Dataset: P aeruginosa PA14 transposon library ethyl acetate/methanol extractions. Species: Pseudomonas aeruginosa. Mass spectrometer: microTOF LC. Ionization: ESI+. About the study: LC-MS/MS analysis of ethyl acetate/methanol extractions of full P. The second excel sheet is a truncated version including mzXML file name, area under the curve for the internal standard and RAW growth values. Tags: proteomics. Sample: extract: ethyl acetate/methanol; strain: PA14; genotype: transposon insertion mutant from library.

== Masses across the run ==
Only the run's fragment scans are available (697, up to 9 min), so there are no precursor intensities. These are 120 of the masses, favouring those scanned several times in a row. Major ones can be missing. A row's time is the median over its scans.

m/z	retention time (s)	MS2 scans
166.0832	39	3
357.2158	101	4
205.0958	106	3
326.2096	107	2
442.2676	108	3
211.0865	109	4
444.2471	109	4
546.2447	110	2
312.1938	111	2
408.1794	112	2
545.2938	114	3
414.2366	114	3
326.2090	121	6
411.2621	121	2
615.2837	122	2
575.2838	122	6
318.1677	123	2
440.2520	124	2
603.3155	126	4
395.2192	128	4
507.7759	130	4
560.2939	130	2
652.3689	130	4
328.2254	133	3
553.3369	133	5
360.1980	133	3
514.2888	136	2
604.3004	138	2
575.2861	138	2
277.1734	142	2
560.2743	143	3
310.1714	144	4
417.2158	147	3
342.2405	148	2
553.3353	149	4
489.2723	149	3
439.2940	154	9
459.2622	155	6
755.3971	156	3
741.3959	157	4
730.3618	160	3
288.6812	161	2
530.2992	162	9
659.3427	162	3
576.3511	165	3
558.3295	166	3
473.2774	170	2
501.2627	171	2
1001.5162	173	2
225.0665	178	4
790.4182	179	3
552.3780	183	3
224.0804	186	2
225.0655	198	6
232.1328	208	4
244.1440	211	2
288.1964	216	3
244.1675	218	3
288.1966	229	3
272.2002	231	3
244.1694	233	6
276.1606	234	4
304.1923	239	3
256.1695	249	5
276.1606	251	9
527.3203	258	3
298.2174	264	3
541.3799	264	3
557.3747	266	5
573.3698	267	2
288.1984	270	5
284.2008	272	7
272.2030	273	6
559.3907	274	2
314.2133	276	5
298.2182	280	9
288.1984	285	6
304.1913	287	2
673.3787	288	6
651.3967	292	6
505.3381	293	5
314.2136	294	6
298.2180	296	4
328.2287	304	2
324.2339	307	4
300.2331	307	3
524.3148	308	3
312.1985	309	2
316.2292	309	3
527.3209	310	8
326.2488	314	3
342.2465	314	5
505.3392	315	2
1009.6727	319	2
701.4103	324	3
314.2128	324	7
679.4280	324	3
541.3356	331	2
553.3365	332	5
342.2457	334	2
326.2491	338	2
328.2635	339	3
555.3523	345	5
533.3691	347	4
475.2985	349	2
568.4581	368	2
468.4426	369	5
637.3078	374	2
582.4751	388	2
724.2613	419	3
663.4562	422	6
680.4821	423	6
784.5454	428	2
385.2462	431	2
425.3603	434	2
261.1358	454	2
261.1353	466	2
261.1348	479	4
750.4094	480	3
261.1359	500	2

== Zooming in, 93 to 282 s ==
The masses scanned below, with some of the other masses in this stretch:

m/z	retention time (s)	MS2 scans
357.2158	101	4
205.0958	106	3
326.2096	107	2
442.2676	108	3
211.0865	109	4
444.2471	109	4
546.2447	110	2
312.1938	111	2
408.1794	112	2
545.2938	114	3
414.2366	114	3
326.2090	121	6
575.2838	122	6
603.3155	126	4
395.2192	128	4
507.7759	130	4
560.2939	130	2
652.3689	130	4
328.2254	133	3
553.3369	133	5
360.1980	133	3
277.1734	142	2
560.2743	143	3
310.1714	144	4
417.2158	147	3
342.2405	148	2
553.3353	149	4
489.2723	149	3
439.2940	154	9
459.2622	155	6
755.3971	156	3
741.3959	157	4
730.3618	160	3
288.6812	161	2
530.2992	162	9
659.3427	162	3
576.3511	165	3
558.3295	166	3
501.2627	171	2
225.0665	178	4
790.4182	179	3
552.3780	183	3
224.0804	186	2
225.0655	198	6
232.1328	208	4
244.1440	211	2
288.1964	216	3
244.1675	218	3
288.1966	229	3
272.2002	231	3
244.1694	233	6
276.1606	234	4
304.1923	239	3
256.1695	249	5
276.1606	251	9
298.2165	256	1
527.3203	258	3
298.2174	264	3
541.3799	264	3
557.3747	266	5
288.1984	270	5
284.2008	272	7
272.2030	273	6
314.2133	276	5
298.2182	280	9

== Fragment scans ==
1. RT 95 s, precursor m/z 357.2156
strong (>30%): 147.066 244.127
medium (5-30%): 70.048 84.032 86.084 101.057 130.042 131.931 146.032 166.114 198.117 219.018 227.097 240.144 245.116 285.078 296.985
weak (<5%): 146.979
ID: Likely formula C16H28N4O5 ([M+H]+, ion C16H29N4O5+). A better scan would help confirm this.
Chance of each structure for C16H28N4O5 [M+H]+: 0.10 Ile-Pro-Gln, CCC(C)C(N)C(=O)N1CCCC1C(=O)NC(CCC(N)=O)C(=O)O | 0.07 Leu-Pro-Gln, CC(C)CC(N)C(=O)N1CCCC1C(=O)NC(CCC(N)=O)C(=O)O | 0.83 none of these
Peak assignments: 244.127 C10H18N3O4+ loss of C6H11NO

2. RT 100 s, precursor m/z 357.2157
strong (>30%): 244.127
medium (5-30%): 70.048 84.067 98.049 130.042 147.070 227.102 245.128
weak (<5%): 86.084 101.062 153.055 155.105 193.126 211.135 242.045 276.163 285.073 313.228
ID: Likely formula C16H28N4O5 ([M+H]+, ion C16H29N4O5+). A better scan would help confirm this.
Chance of each structure for C16H28N4O5 [M+H]+: 0.10 Ile-Pro-Gln, CCC(C)C(N)C(=O)N1CCCC1C(=O)NC(CCC(N)=O)C(=O)O | 0.07 Leu-Pro-Gln, CC(C)CC(N)C(=O)N1CCCC1C(=O)NC(CCC(N)=O)C(=O)O | 0.83 none of these
Peak assignments: 244.127 C10H18N3O4+ loss of C6H11NO | 227.102 C10H15N2O4+ loss of C6H14N2O | 101.062 C5H9O2+

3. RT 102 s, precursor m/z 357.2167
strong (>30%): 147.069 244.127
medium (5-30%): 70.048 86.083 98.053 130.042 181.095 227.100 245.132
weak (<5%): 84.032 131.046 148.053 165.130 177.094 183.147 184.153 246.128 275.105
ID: Likely formula C16H28N4O5 ([M+H]+, ion C16H29N4O5+). A better scan would help confirm this.
Chance of each structure for C16H28N4O5 [M+H]+: 0.10 Ile-Pro-Gln, CCC(C)C(N)C(=O)N1CCCC1C(=O)NC(CCC(N)=O)C(=O)O | 0.07 Leu-Pro-Gln, CC(C)CC(N)C(=O)N1CCCC1C(=O)NC(CCC(N)=O)C(=O)O | 0.83 none of these
Peak assignments: 244.127 C10H18N3O4+ loss of C6H11NO | 183.147 C10H19N2O+ loss of C6H10N2O4

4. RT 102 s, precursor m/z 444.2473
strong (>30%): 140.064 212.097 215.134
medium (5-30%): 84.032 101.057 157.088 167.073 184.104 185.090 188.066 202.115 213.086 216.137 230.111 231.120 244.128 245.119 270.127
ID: Likely formula C19H33N5O7 ([M+H]+, ion C19H34N5O7+). A better scan would help confirm this.
Peak assignments: 270.127 C8H20N3O7+ loss of C11H14N2 | 244.128 C10H18N3O4+ | 231.120 C11H19O5+ | 213.086 C9H13N2O4+ | 188.066 C6H10N3O4+

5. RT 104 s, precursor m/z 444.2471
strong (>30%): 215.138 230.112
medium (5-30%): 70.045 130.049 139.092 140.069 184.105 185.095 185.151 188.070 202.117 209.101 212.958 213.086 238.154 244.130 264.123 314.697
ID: Likely formula C19H33N5O7 ([M+H]+, ion C19H34N5O7+). A better scan would help confirm this.
Peak assignments: 264.123 C14H18NO4+ loss of C5H16N4O3 | 244.130 C10H18N3O4+ | 238.154 C12H20N3O2+ | 230.112 C9H16N3O4+ | 215.138 C10H19N2O3+ | 213.086 C9H13N2O4+ | 202.117 C8H16N3O3+ | 188.070 C11H10NO2+ | 185.095 C13H13O+ | 130.049 C5H8NO3+

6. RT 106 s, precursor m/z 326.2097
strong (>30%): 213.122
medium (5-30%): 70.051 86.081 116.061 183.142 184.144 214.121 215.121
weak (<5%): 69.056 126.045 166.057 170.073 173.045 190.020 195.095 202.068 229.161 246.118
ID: Best ion formula, uncertain: C16H28N3O4+. A better scan would help confirm this.
Chance of each structure for C16H27N3O4 [M+H]+: 0.22 Ile-Pro-Pro, CCC(C)C(N)C(=O)N1CCCC1C(=O)N1CCCC1C(=O)O | 0.22 Leu-Pro-Pro, CC(C)CC(N)C(=O)N1CCCC1C(=O)N1CCCC1C(=O)O | 0.56 none of these
Peak assignments: 213.122 C10H17N2O3+ loss of C6H11NO | 184.144 C9H18N3O+ loss of C7H10O3

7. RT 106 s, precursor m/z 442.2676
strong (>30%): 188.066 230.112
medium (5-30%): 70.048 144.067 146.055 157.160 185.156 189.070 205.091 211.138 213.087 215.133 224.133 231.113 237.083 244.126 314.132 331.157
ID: Likely formula C20H35N5O6 ([M+H]+, ion C20H36N5O6+). A better scan would help confirm this.
Chance of each structure for C20H35N5O6 [M+H]+: 0.08 CCC(C)C(N)C(=O)NC(C(=O)N1CCCC1C(=O)NC(CC(N)=O)C(=O)O)C(C)C (in silico) | 0.04 CC(C)CC(N)C(=O)NC(C(=O)N1CCCC1C(=O)NC(CC(N)=O)C(=O)O)C(C)C (in silico) | 0.88 none of these
Peak assignments: 331.157 C13H23N4O6+ loss of C7H13N | 314.132 C13H20N3O6+ loss of C7H16N2 | 244.126 C5H18N5O6+ loss of C15H18 | 237.083 C6H13N4O6+ | 213.087 C9H13N2O4+ | 211.138 C6H19N4O4+ | 205.091 C6H13N4O4+ | 188.066 C6H10N3O4+ | 157.160 C10H21O+ | 146.055 C4H8N3O3+ | 144.067 C6H10NO3+

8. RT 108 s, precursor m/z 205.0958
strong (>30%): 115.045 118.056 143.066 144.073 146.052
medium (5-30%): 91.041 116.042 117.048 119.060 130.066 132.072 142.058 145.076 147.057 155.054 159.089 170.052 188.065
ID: Best ion formula, uncertain: C11H13N2O2+. A better scan would help confirm this. Much of the strong signal is not assigned to this ion.

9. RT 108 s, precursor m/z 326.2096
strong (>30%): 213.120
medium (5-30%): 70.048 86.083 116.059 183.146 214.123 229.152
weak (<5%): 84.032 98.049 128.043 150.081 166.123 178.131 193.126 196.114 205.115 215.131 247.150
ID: Best ion formula, uncertain: C16H28N3O4+. A better scan would help confirm this. Much of the strong signal is not assigned to this ion.

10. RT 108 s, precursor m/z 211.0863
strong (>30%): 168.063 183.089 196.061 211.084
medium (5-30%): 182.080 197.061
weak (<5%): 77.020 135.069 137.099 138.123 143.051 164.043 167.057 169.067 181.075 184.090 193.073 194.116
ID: Best ion formula, uncertain: C13H11N2O+. A better scan would help confirm this.
Chance of each structure for C13H10N2O [M+H]+: 0.17 Pyocyanin, C[n+]1c2ccccc2nc2c([O-])cccc21 | 0.83 none of these
Peak assignments: 211.084 C13H11N2O+ precursor | 183.089 C12H11N2+ loss of CO | 181.075 C12H9N2+ loss of CH2O

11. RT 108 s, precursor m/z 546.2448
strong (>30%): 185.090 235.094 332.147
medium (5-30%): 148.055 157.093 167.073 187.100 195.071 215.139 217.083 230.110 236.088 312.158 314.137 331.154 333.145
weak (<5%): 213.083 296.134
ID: Likely formula C22H35N5O11 ([M+H]+, ion C22H36N5O11+). Likely class: Polypeptides. A better scan would help confirm this.
Chance of each structure for C22H35N5O11 [M+H]+: 0.09 CC(C)C(NC(=O)C(N)CC(=O)O)C(=O)N1CCCC1C(=O)NC(CO)C(=O)NC(CCC(=O)O)C(=O)O (in silico) | 0.03 CC(C)C(N)C(=O)NC(CC(=O)O)C(=O)N1CCCC1C(=O)NC(CO)C(=O)NC(CCC(=O)O)C(=O)O (in silico) | 0.88 none of these
Peak assignments: 333.145 C17H21N2O5+ | 331.154 C19H23O5+ | 314.137 C13H20N3O6+ | 236.088 C7H14N3O6+ | 217.083 C8H13N2O5+ | 215.139 C10H19N2O3+ | 213.083 C4H13N4O6+ | 195.071 C4H11N4O5+

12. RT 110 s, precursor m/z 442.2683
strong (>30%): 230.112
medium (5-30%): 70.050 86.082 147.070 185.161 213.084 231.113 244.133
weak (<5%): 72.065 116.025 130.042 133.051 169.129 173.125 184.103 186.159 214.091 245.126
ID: Likely formula C20H35N5O6 ([M+H]+, ion C20H36N5O6+).
Chance of each structure for C20H35N5O6 [M+H]+: 0.10 CCC(C)C(N)C(=O)NC(C(=O)N1CCCC1C(=O)NC(CC(N)=O)C(=O)O)C(C)C (in silico) | 0.05 CC(C)CC(N)C(=O)NC(C(=O)N1CCCC1C(=O)NC(CC(N)=O)C(=O)O)C(C)C (in silico) | 0.85 none of these
Peak assignments: 213.084 C4H13N4O6+

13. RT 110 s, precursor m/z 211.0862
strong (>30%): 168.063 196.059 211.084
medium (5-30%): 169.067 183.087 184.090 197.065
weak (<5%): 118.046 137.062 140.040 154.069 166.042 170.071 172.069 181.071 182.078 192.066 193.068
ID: Best ion formula, uncertain: C13H11N2O+. A better scan would help confirm this.

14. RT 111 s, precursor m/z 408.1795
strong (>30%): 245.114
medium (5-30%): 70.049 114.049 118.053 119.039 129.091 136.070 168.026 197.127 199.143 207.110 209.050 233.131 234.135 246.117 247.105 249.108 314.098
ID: Tentatively Tyr-Pro-Glu, NC(Cc1ccc(O)cc1)C(=O)N1CCCC1C(=O)NC(CCC(=O)O)C(=O)O or a related isomer (C19H25N3O7, [M+H]+). A better scan would help confirm this.
Peak assignments: 314.098 C12H16N3O7+ loss of C7H10 | 249.108 C9H17N2O6+ loss of C10H9NO | 234.135 C10H20NO5+ loss of C9H6N2O2 | 199.143 C10H19N2O2+ | 197.127 C10H17N2O2+ | 129.091 C7H13O2+

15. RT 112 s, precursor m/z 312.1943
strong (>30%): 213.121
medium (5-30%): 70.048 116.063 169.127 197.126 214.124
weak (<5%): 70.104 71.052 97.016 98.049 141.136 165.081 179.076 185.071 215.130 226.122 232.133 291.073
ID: Best ion formula, uncertain: C15H26N3O4+. A better scan would help confirm this. Much of the strong signal is not assigned to this ion.

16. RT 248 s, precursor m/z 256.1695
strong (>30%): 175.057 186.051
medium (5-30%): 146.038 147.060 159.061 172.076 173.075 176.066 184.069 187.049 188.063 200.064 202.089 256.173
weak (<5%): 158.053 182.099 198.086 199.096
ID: Best ion formula, uncertain: C17H22NO+. A better scan would help confirm this. Much of the strong signal is not assigned to this ion.

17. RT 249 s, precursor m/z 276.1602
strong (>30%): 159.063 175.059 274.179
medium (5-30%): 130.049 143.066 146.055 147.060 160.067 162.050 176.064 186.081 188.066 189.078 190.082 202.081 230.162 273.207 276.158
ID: Best ion formula, uncertain: C16H22NO3+. A better scan would help confirm this. Much of the strong signal is not assigned to this ion.

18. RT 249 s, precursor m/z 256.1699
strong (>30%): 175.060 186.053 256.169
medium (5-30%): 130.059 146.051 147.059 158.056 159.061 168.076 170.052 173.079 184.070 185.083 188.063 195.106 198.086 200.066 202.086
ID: Best ion formula, uncertain: C17H22NO+. A better scan would help confirm this. Much of the strong signal is not assigned to this ion.

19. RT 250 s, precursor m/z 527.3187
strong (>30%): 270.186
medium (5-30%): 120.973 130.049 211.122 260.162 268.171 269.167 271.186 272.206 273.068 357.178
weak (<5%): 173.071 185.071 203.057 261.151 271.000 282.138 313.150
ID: Best ion formula, uncertain: C26H48NaO9+. Much of the strong signal is not assigned to this ion.

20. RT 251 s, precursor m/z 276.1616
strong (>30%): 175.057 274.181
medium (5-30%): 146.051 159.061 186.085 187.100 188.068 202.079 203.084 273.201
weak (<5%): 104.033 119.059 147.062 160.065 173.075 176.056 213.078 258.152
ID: Best ion formula, uncertain: C16H22NO3+. Much of the strong signal is not assigned to this ion.

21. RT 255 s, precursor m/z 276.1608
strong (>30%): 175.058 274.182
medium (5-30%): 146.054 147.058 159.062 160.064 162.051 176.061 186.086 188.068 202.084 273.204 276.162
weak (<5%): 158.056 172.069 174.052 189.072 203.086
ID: Best ion formula, uncertain: C16H22NO3+. Much of the strong signal is not assigned to this ion.

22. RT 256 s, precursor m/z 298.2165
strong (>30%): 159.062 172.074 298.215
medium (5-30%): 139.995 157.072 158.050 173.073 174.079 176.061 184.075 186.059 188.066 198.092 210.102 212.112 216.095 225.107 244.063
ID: Best ion formula, uncertain: C20H28NO+. A better scan would help confirm this.

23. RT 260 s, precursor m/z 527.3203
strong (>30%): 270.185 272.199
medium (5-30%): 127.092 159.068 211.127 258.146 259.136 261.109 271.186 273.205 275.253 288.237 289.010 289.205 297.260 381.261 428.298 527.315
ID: Tentatively Rha-C10-C10, CCCCCCCC(CC(=O)O)OC(=O)CC(CCCCCCC)OC1OC(C)C(O)C(O)C1O or a related isomer (C26H48O9, [M+Na]+).
Peak assignments: 527.315 C26H48NaO9+ precursor | 381.261 C20H38NaO5+ loss of C6H10O4 | 273.205 C15H29O4+

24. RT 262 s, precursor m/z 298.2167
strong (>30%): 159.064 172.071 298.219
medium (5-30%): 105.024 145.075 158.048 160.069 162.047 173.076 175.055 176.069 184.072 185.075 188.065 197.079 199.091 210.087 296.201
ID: Best ion formula, uncertain: C20H28NO+. A better scan would help confirm this.

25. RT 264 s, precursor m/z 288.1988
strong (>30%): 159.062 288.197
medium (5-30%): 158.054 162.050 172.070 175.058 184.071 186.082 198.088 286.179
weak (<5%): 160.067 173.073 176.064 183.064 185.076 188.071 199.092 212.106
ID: Best ion formula, uncertain: C18H26NO2+. A better scan would help confirm this.

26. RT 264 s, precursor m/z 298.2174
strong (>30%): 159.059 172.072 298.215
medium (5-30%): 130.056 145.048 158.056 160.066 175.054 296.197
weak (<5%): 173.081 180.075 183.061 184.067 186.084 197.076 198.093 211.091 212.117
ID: Best ion formula, uncertain: C20H28NO+. A better scan would help confirm this.

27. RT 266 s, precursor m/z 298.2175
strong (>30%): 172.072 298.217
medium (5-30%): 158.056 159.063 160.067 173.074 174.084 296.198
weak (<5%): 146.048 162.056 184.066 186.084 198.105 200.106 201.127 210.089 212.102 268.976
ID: Composition C20H28NO+; not identified further. Much of the strong signal is not assigned to this ion.

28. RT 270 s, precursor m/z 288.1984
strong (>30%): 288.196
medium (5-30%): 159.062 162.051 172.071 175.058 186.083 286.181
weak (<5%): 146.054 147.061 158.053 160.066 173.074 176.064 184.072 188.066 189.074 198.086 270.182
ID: Best ion formula, uncertain: C18H26NO2+.

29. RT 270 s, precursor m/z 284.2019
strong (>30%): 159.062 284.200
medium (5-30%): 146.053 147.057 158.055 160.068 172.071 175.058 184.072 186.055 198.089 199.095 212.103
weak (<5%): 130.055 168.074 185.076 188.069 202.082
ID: Best ion formula, uncertain: C19H26NO+. A better scan would help confirm this. Much of the strong signal is not assigned to this ion.

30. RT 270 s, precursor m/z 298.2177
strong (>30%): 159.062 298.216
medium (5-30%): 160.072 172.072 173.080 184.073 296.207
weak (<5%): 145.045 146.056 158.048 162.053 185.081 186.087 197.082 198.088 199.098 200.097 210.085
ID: Best ion formula, uncertain: C20H28NO+. A better scan would help confirm this.

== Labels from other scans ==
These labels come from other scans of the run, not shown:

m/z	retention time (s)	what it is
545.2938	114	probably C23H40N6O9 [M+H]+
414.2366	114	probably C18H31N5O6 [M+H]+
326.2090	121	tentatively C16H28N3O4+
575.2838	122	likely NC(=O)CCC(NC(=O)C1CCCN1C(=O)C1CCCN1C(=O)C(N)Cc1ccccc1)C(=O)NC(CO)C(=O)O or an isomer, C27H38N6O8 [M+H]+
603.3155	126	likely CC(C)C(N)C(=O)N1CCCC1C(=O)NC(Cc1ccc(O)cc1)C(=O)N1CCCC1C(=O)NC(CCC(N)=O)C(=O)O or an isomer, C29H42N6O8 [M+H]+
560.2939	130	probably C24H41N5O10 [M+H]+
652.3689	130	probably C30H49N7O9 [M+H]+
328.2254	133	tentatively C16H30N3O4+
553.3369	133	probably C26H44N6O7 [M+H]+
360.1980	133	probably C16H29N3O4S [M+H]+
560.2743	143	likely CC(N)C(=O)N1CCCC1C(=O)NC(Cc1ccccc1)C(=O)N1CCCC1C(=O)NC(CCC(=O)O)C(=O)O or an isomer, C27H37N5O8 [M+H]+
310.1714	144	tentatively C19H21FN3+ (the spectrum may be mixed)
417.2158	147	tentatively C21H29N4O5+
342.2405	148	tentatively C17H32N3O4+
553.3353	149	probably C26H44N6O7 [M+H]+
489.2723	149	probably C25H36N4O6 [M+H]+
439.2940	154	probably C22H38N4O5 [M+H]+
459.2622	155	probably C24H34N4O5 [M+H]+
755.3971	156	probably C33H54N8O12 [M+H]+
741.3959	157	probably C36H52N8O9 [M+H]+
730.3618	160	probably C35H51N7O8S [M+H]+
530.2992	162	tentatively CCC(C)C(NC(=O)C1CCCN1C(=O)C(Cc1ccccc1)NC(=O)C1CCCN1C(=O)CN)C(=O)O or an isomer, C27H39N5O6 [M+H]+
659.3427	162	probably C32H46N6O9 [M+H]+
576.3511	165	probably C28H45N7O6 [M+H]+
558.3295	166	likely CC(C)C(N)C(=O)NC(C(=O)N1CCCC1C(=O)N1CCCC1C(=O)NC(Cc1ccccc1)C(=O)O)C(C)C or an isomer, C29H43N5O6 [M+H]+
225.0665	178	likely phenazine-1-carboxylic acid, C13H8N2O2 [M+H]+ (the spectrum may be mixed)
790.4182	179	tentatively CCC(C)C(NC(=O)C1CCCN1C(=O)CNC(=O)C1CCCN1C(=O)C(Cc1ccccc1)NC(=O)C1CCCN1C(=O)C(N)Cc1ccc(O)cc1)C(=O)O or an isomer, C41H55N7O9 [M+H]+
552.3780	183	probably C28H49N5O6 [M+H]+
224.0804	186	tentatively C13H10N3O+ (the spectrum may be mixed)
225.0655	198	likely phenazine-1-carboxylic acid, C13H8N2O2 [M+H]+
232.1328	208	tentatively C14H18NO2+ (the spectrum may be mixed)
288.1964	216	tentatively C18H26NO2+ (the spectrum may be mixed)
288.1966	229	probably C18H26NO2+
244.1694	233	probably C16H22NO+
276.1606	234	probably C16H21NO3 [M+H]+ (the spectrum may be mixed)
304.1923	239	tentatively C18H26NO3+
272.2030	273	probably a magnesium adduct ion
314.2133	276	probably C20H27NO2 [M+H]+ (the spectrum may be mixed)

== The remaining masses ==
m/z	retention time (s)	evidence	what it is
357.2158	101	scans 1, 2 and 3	probably C16H28N4O5 [M+H]+
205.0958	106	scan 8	tentatively C11H13N2O2+ (the spectrum may be mixed)
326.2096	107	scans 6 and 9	tentatively C16H28N3O4+
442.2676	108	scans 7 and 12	probably C20H35N5O6 [M+H]+
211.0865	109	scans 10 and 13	tentatively C13H11N2O+
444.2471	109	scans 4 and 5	probably C19H33N5O7 [M+H]+
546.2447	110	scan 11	probably C22H35N5O11 [M+H]+
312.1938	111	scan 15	tentatively C15H26N3O4+ (the spectrum may be mixed)
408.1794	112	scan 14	tentatively Tyr-Pro-Glu or an isomer, C19H25N3O7 [M+H]+
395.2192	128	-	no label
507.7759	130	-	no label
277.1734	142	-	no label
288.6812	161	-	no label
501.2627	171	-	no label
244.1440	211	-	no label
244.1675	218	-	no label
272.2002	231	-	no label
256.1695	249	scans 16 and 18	tentatively C17H22NO+ (the spectrum may be mixed)
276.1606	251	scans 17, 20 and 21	tentatively C16H22NO3+ (the spectrum may be mixed)
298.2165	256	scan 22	tentatively C20H28NO+
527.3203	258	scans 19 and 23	tentatively Rha-C10-C10 or an isomer, C26H48O9 [M+Na]+
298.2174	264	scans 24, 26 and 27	tentatively C20H28NO+
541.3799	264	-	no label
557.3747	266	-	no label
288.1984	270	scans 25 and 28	tentatively C18H26NO2+
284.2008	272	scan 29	tentatively C19H26NO+ (the spectrum may be mixed)
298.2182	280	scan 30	tentatively C20H28NO+